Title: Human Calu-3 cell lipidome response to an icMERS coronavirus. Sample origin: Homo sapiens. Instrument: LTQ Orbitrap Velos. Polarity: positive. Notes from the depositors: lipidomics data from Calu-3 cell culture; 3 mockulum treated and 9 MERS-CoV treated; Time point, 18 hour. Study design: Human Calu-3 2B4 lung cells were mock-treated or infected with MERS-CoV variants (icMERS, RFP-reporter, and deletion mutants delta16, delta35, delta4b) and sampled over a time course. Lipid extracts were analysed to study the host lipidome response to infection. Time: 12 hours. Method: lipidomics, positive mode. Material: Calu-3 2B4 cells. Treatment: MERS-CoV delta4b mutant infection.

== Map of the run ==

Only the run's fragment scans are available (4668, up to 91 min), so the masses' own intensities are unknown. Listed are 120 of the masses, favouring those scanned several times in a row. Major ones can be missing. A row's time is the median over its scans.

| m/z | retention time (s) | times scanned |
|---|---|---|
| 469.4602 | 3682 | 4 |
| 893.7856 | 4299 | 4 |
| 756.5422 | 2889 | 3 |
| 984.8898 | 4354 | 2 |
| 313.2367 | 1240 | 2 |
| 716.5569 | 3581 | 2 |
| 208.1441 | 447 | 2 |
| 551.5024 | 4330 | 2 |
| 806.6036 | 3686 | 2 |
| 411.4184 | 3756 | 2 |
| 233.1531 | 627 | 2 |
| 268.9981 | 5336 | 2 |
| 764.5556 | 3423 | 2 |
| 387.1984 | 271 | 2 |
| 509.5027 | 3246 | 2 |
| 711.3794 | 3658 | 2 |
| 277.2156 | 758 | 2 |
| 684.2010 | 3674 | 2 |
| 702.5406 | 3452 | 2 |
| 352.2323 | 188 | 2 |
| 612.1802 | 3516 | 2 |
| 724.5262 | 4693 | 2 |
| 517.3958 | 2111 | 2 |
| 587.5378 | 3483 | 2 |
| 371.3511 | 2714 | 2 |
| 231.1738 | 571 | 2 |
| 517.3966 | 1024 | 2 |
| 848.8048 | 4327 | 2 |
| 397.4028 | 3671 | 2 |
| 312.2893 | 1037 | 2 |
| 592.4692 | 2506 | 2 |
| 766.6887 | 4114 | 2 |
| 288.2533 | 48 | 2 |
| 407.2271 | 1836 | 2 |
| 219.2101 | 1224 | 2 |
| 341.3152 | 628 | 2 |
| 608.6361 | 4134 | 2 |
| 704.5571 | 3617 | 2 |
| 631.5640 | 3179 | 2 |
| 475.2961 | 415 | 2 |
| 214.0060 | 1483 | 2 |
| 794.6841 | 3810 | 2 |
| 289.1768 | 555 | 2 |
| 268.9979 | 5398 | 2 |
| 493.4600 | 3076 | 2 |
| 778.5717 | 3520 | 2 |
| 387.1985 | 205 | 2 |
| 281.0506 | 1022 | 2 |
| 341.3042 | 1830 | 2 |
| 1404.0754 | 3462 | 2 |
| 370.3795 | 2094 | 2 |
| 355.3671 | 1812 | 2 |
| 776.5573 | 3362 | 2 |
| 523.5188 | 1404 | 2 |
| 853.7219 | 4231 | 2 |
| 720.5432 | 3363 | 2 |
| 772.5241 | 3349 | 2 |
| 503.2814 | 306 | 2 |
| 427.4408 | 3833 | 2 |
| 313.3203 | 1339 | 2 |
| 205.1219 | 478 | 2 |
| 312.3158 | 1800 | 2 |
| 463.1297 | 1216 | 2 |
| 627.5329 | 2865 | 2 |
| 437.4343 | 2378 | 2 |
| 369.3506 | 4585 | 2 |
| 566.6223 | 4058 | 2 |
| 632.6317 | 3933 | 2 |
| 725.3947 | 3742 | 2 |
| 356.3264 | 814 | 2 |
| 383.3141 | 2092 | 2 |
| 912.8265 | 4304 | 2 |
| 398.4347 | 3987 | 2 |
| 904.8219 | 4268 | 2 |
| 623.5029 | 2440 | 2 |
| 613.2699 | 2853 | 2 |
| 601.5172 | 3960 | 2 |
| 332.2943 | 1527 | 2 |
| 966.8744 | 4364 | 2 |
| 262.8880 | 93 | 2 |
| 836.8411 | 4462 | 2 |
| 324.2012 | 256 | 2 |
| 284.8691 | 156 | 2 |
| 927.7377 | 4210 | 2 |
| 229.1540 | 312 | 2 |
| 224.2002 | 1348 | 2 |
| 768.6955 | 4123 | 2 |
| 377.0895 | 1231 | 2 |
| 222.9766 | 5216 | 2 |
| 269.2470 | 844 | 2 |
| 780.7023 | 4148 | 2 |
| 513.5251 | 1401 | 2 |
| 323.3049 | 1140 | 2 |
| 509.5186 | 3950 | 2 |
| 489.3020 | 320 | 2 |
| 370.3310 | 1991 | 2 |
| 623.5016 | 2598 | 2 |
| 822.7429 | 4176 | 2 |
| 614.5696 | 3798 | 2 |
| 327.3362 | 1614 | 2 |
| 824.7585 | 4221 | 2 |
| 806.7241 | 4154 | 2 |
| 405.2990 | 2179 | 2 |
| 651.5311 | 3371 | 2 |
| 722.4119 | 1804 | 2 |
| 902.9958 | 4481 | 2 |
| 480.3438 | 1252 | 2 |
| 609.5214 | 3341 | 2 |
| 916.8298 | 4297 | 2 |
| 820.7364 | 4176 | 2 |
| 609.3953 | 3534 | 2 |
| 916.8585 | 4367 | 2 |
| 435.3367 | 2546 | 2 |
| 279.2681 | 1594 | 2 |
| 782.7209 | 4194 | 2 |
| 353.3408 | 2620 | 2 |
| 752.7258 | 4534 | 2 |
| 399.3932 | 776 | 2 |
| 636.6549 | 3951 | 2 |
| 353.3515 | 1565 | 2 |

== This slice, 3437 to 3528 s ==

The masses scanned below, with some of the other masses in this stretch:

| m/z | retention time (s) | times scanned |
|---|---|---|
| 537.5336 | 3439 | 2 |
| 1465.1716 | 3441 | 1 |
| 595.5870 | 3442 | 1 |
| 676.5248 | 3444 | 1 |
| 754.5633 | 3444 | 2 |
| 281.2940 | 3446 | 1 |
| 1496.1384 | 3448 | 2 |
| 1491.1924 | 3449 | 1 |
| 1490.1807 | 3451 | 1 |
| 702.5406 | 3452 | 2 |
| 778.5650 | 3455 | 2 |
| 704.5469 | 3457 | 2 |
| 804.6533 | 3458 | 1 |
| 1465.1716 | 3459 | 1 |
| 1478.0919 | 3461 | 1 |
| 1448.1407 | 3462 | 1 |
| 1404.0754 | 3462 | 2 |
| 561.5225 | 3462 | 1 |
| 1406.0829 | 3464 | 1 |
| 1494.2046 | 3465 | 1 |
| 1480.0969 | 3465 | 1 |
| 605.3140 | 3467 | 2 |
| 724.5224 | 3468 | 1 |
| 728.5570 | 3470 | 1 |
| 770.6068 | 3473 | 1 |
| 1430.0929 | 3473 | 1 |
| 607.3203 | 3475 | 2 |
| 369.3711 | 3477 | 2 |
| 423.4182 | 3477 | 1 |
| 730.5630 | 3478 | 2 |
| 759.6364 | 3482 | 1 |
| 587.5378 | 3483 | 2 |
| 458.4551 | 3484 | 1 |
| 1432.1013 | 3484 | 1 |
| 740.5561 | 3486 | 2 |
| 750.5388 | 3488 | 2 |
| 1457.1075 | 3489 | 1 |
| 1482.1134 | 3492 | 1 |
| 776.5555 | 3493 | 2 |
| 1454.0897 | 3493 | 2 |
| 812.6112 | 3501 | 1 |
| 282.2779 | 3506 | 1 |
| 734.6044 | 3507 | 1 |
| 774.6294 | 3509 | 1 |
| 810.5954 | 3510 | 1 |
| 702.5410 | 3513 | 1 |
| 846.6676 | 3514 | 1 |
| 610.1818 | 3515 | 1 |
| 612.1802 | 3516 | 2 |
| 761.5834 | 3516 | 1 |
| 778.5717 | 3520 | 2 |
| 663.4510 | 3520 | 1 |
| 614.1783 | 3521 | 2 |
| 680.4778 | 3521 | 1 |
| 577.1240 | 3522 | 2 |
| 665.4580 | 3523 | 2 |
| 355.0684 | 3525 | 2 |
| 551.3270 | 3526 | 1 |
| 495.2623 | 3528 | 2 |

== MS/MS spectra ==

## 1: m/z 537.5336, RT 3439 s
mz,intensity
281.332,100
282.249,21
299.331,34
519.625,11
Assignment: Best ion formula, uncertain: C34H69N2O2+. A better scan would help confirm this. Some main peaks are unassigned, so the spectrum may be mixed.

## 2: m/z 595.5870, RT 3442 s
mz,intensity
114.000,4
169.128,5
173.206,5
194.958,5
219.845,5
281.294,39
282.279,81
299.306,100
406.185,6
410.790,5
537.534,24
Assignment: Ranked ion formulas (unconfirmed): C36H75N4O2+ 0.38. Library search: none.

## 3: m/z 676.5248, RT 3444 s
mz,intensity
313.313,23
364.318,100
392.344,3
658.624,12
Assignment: Best ion formula, uncertain: C37H75NO7P+. A better scan would help confirm this.

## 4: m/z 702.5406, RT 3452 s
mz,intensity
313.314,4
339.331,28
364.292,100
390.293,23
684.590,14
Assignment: Best ion formula, uncertain: C39H77NO7P+. A better scan would help confirm this.

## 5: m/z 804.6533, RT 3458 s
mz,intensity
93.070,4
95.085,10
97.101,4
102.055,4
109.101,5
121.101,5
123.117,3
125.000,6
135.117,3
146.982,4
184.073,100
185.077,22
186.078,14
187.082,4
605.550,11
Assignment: Fragments with one fitting formula: 121.101 C9H13+, 95.085 C7H11+. No confident formula. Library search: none.

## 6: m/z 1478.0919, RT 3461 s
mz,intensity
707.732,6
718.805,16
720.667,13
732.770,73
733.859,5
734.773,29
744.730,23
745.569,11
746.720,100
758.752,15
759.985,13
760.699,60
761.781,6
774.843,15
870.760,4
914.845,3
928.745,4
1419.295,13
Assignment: Best ion formula, uncertain: C82H156N2NaO14P2+. This ion alone may not settle the call. Some main peaks are unassigned, so the spectrum may be mixed.

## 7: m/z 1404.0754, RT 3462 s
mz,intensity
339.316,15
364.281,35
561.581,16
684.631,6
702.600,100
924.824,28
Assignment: Best ion formula, uncertain: C78H153N2O14P2+. This ion alone may not settle the call. Some main peaks are unassigned, so the spectrum may be mixed.

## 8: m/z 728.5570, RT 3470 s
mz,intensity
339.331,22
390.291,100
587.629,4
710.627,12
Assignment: A weak lead: PE 36:1, C41H80NO8P, [M+H-H2O]+. A better scan would help confirm this.

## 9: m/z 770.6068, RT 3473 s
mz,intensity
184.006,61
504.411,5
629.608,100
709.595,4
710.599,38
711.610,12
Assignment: Best ion formula, uncertain: C44H85NO7P+. A better scan would help confirm this.

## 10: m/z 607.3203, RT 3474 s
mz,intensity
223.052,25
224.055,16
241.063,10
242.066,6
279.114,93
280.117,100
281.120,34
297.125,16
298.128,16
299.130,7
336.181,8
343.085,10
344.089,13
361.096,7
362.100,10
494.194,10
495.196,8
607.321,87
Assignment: Best ion formula, uncertain: C33H51O6P2+. The selected precursor is its M+2 isotope peak.

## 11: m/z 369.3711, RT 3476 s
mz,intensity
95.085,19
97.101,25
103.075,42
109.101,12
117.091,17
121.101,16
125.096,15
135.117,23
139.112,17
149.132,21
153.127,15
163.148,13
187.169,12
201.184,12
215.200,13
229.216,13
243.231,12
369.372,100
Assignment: Best ion formula, uncertain: C24H49O2+. Likely class: Fatty Acyls.

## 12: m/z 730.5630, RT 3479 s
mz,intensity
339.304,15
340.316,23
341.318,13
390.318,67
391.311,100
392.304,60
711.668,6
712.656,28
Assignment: A weak lead: PE 36:1, C41H80NO8P, [M+H-H2O]+. The selected precursor is its M+2 isotope peak.

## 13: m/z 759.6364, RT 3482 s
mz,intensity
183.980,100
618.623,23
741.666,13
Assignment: Best ion formula, uncertain: C43H88N2O6P+.

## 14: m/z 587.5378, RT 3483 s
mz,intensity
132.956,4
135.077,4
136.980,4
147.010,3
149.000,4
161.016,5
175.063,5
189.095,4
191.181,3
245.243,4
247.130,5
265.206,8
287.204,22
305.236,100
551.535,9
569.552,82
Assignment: Best ion formula, uncertain: C39H71O3+. A better scan would help confirm this. Some main peaks are unassigned, so the spectrum may be mixed.

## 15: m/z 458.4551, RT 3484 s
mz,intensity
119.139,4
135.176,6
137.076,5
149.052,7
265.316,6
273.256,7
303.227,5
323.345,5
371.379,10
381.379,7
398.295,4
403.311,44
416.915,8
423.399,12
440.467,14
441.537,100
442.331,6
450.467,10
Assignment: Best ion formula, uncertain: C28H60NO3+. A better scan would help confirm this. Some main peaks are unassigned, so the spectrum may be mixed.

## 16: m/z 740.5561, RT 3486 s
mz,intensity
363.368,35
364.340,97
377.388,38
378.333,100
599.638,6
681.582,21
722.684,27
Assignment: Ion formula C42H79NO7P+; adduct and structure open. A better scan would help confirm this. Some main peaks are unassigned, so the spectrum may be mixed.

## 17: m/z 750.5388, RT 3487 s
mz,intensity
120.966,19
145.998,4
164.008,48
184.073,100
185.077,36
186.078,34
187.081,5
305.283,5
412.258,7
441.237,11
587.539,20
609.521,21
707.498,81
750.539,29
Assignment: Losses from the precursor: C2H8NO4P to 609.521. Ion formula C41H78NNaO7P+; adduct and structure open. Likely class: Glycerophospholipids. A better scan would help confirm this.

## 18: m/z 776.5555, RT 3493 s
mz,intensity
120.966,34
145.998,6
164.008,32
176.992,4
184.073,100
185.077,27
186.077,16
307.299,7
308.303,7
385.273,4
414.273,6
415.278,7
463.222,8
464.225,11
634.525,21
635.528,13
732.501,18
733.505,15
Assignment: Best ion formula, uncertain: C45H79NO7P+. A better scan would help confirm this.

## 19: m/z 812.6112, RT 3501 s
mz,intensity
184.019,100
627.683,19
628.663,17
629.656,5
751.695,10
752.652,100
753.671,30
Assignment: Best ion formula, uncertain: C46H87NO8P+. A better scan would help confirm this. Some main peaks are unassigned, so the spectrum may be mixed.

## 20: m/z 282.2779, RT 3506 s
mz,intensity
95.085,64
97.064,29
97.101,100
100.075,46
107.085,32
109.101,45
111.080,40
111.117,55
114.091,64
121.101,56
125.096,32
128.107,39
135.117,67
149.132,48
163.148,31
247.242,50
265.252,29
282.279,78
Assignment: Losses from the precursor: NH3 to 265.252, H2O + NH3 to 247.242. A weak lead: FA 18:1 amide, C18H35NO, [M+H]+.

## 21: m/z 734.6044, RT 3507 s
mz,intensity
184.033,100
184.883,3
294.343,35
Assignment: Best ion formula, uncertain: C41H85NO7P+. A better scan would help confirm this. Some main peaks are unassigned, so the spectrum may be mixed.

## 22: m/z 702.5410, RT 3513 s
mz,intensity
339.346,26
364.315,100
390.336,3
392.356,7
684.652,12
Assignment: Ion formula C39H77NO7P+; adduct and structure open. A better scan would help confirm this.

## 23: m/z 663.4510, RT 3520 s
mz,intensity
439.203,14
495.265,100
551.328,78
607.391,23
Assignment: Losses from the precursor: C4H8 to 607.391. Likely Tris(2,4-di-tert-butylphenyl)phosphate, CC(C)(C)c1ccc(OP(=O)(Oc2ccc(C(C)(C)C)cc2C(C)(C)C)Oc2ccc(C(C)(C)C)cc2C(C)(C)C)c(C(C)(C)C)c1 or a close isomer (C42H63O4P, [M+H]+). Likely class: Organic phosphoric acids and derivatives.
Ranked candidates for C42H63O4P [M+H]+:
  Tris(2,4-di-tert-butylphenyl)phosphate, CC(C)(C)c1ccc(OP(=O)(Oc2ccc(C(C)(C)C)cc2C(C)(C)C)Oc2ccc(C(C)(C)C)cc2C(C)(C)C)c(C(C)(C)C)c1 (40%)
  tris(3,5-ditert-butylphenyl) phosphate, CC(C)(C)c1cc(OP(=O)(Oc2cc(C(C)(C)C)cc(C(C)(C)C)c2)Oc2cc(C(C)(C)C)cc(C(C)(C)C)c2)cc(C(C)(C)C)c1 (4%)
  other (56%)

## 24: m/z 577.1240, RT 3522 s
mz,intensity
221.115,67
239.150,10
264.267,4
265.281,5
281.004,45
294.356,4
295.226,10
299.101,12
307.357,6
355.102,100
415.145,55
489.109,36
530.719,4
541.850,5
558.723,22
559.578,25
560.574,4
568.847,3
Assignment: Likely siloxane background ion. A better scan would help confirm this.

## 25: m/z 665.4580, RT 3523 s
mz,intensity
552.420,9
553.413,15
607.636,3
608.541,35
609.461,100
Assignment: Best ion formula, uncertain: C42H64O4P+. The selected precursor is its M+2 isotope peak.

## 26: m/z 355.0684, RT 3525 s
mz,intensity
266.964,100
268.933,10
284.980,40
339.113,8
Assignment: Likely inorganic or metal-containing ion.

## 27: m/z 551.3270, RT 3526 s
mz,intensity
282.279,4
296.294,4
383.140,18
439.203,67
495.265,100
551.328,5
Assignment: Losses from the precursor: C4H8 to 495.265. Tentatively bis(2,4-ditert-butylphenyl) phenyl phosphate, CC(C)(C)c1ccc(OP(=O)(Oc2ccccc2)Oc2ccc(C(C)(C)C)cc2C(C)(C)C)c(C(C)(C)C)c1 (C34H47O4P, [M+H]+). Likely class: Organic phosphoric acids and derivatives.
Ranked candidates for C34H47O4P [M+H]+:
  bis(2,4-ditert-butylphenyl) phenyl phosphate, CC(C)(C)c1ccc(OP(=O)(Oc2ccccc2)Oc2ccc(C(C)(C)C)cc2C(C)(C)C)c(C(C)(C)C)c1 (54%)
  other (46%)

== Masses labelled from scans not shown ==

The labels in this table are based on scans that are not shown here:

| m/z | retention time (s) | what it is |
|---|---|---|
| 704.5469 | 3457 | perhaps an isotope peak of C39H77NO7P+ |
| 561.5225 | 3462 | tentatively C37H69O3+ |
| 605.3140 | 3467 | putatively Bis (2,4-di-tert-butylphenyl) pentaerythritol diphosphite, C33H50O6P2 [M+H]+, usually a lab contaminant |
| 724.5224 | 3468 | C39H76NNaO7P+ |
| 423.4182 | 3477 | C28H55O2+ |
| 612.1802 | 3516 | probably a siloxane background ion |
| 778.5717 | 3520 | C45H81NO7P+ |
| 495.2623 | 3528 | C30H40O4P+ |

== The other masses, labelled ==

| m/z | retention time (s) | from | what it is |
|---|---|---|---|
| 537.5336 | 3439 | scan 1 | tentatively C34H69N2O2+ (the spectrum may be mixed) |
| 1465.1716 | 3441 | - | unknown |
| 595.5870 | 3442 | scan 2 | unknown |
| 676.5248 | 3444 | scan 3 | tentatively C37H75NO7P+ |
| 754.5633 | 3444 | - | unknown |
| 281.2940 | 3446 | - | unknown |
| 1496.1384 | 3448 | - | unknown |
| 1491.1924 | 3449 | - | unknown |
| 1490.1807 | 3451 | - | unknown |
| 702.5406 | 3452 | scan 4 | tentatively C39H77NO7P+ |
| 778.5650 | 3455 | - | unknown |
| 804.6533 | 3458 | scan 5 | unknown |
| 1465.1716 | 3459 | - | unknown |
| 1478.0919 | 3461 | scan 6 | tentatively C82H156N2NaO14P2+ (the spectrum may be mixed) |
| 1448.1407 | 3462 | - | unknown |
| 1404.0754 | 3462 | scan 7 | tentatively C78H153N2O14P2+ (the spectrum may be mixed) |
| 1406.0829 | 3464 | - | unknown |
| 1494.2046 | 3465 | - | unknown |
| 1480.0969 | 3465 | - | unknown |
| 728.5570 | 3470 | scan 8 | tentatively PE 36:1, C41H80NO8P [M+H-H2O]+ |
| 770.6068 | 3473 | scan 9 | tentatively C44H85NO7P+ |
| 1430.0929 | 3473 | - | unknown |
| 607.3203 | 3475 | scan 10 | perhaps an isotope peak of C33H51O6P2+ |
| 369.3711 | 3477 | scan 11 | tentatively C24H49O2+ |
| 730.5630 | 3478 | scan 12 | perhaps an isotope peak of C41H79NO7P+ |
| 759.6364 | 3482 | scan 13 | tentatively C43H88N2O6P+ |
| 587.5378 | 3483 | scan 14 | tentatively C39H71O3+ (the spectrum may be mixed) |
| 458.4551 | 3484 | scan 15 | tentatively C28H60NO3+ (the spectrum may be mixed) |
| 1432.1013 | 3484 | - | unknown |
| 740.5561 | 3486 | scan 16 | probably C42H79NO7P+ (the spectrum may be mixed) |
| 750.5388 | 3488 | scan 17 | probably C41H78NNaO7P+ |
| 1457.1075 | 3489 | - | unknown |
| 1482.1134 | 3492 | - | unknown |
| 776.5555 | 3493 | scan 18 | tentatively C45H79NO7P+ |
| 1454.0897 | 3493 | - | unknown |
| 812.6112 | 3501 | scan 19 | tentatively C46H87NO8P+ (the spectrum may be mixed) |
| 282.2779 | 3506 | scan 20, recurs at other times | tentatively FA 18:1 amide, C18H35NO [M+H]+, usually a lab contaminant (perhaps background, or a peak's tail) |
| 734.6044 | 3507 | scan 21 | tentatively C41H85NO7P+ (the spectrum may be mixed) |
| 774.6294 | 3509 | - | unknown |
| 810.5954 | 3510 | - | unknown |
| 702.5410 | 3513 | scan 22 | probably C39H77NO7P+ |
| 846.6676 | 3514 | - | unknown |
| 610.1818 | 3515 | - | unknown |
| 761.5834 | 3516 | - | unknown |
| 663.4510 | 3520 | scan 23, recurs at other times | likely Tris(2,4-di-tert-butylphenyl)phosphate or an isomer, C42H63O4P [M+H]+, usually a lab contaminant (perhaps background, or a peak's tail) |
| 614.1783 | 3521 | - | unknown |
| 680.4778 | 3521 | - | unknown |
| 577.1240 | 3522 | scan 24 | probably a siloxane background ion |
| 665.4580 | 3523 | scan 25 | perhaps an isotope peak of C42H64O4P+ |
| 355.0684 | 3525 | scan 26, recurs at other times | probably an inorganic or metal-containing ion (perhaps background, or a peak's tail) |
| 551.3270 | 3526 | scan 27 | tentatively bis(2,4-ditert-butylphenyl) phenyl phosphate, C34H47O4P [M+H]+, usually a lab contaminant |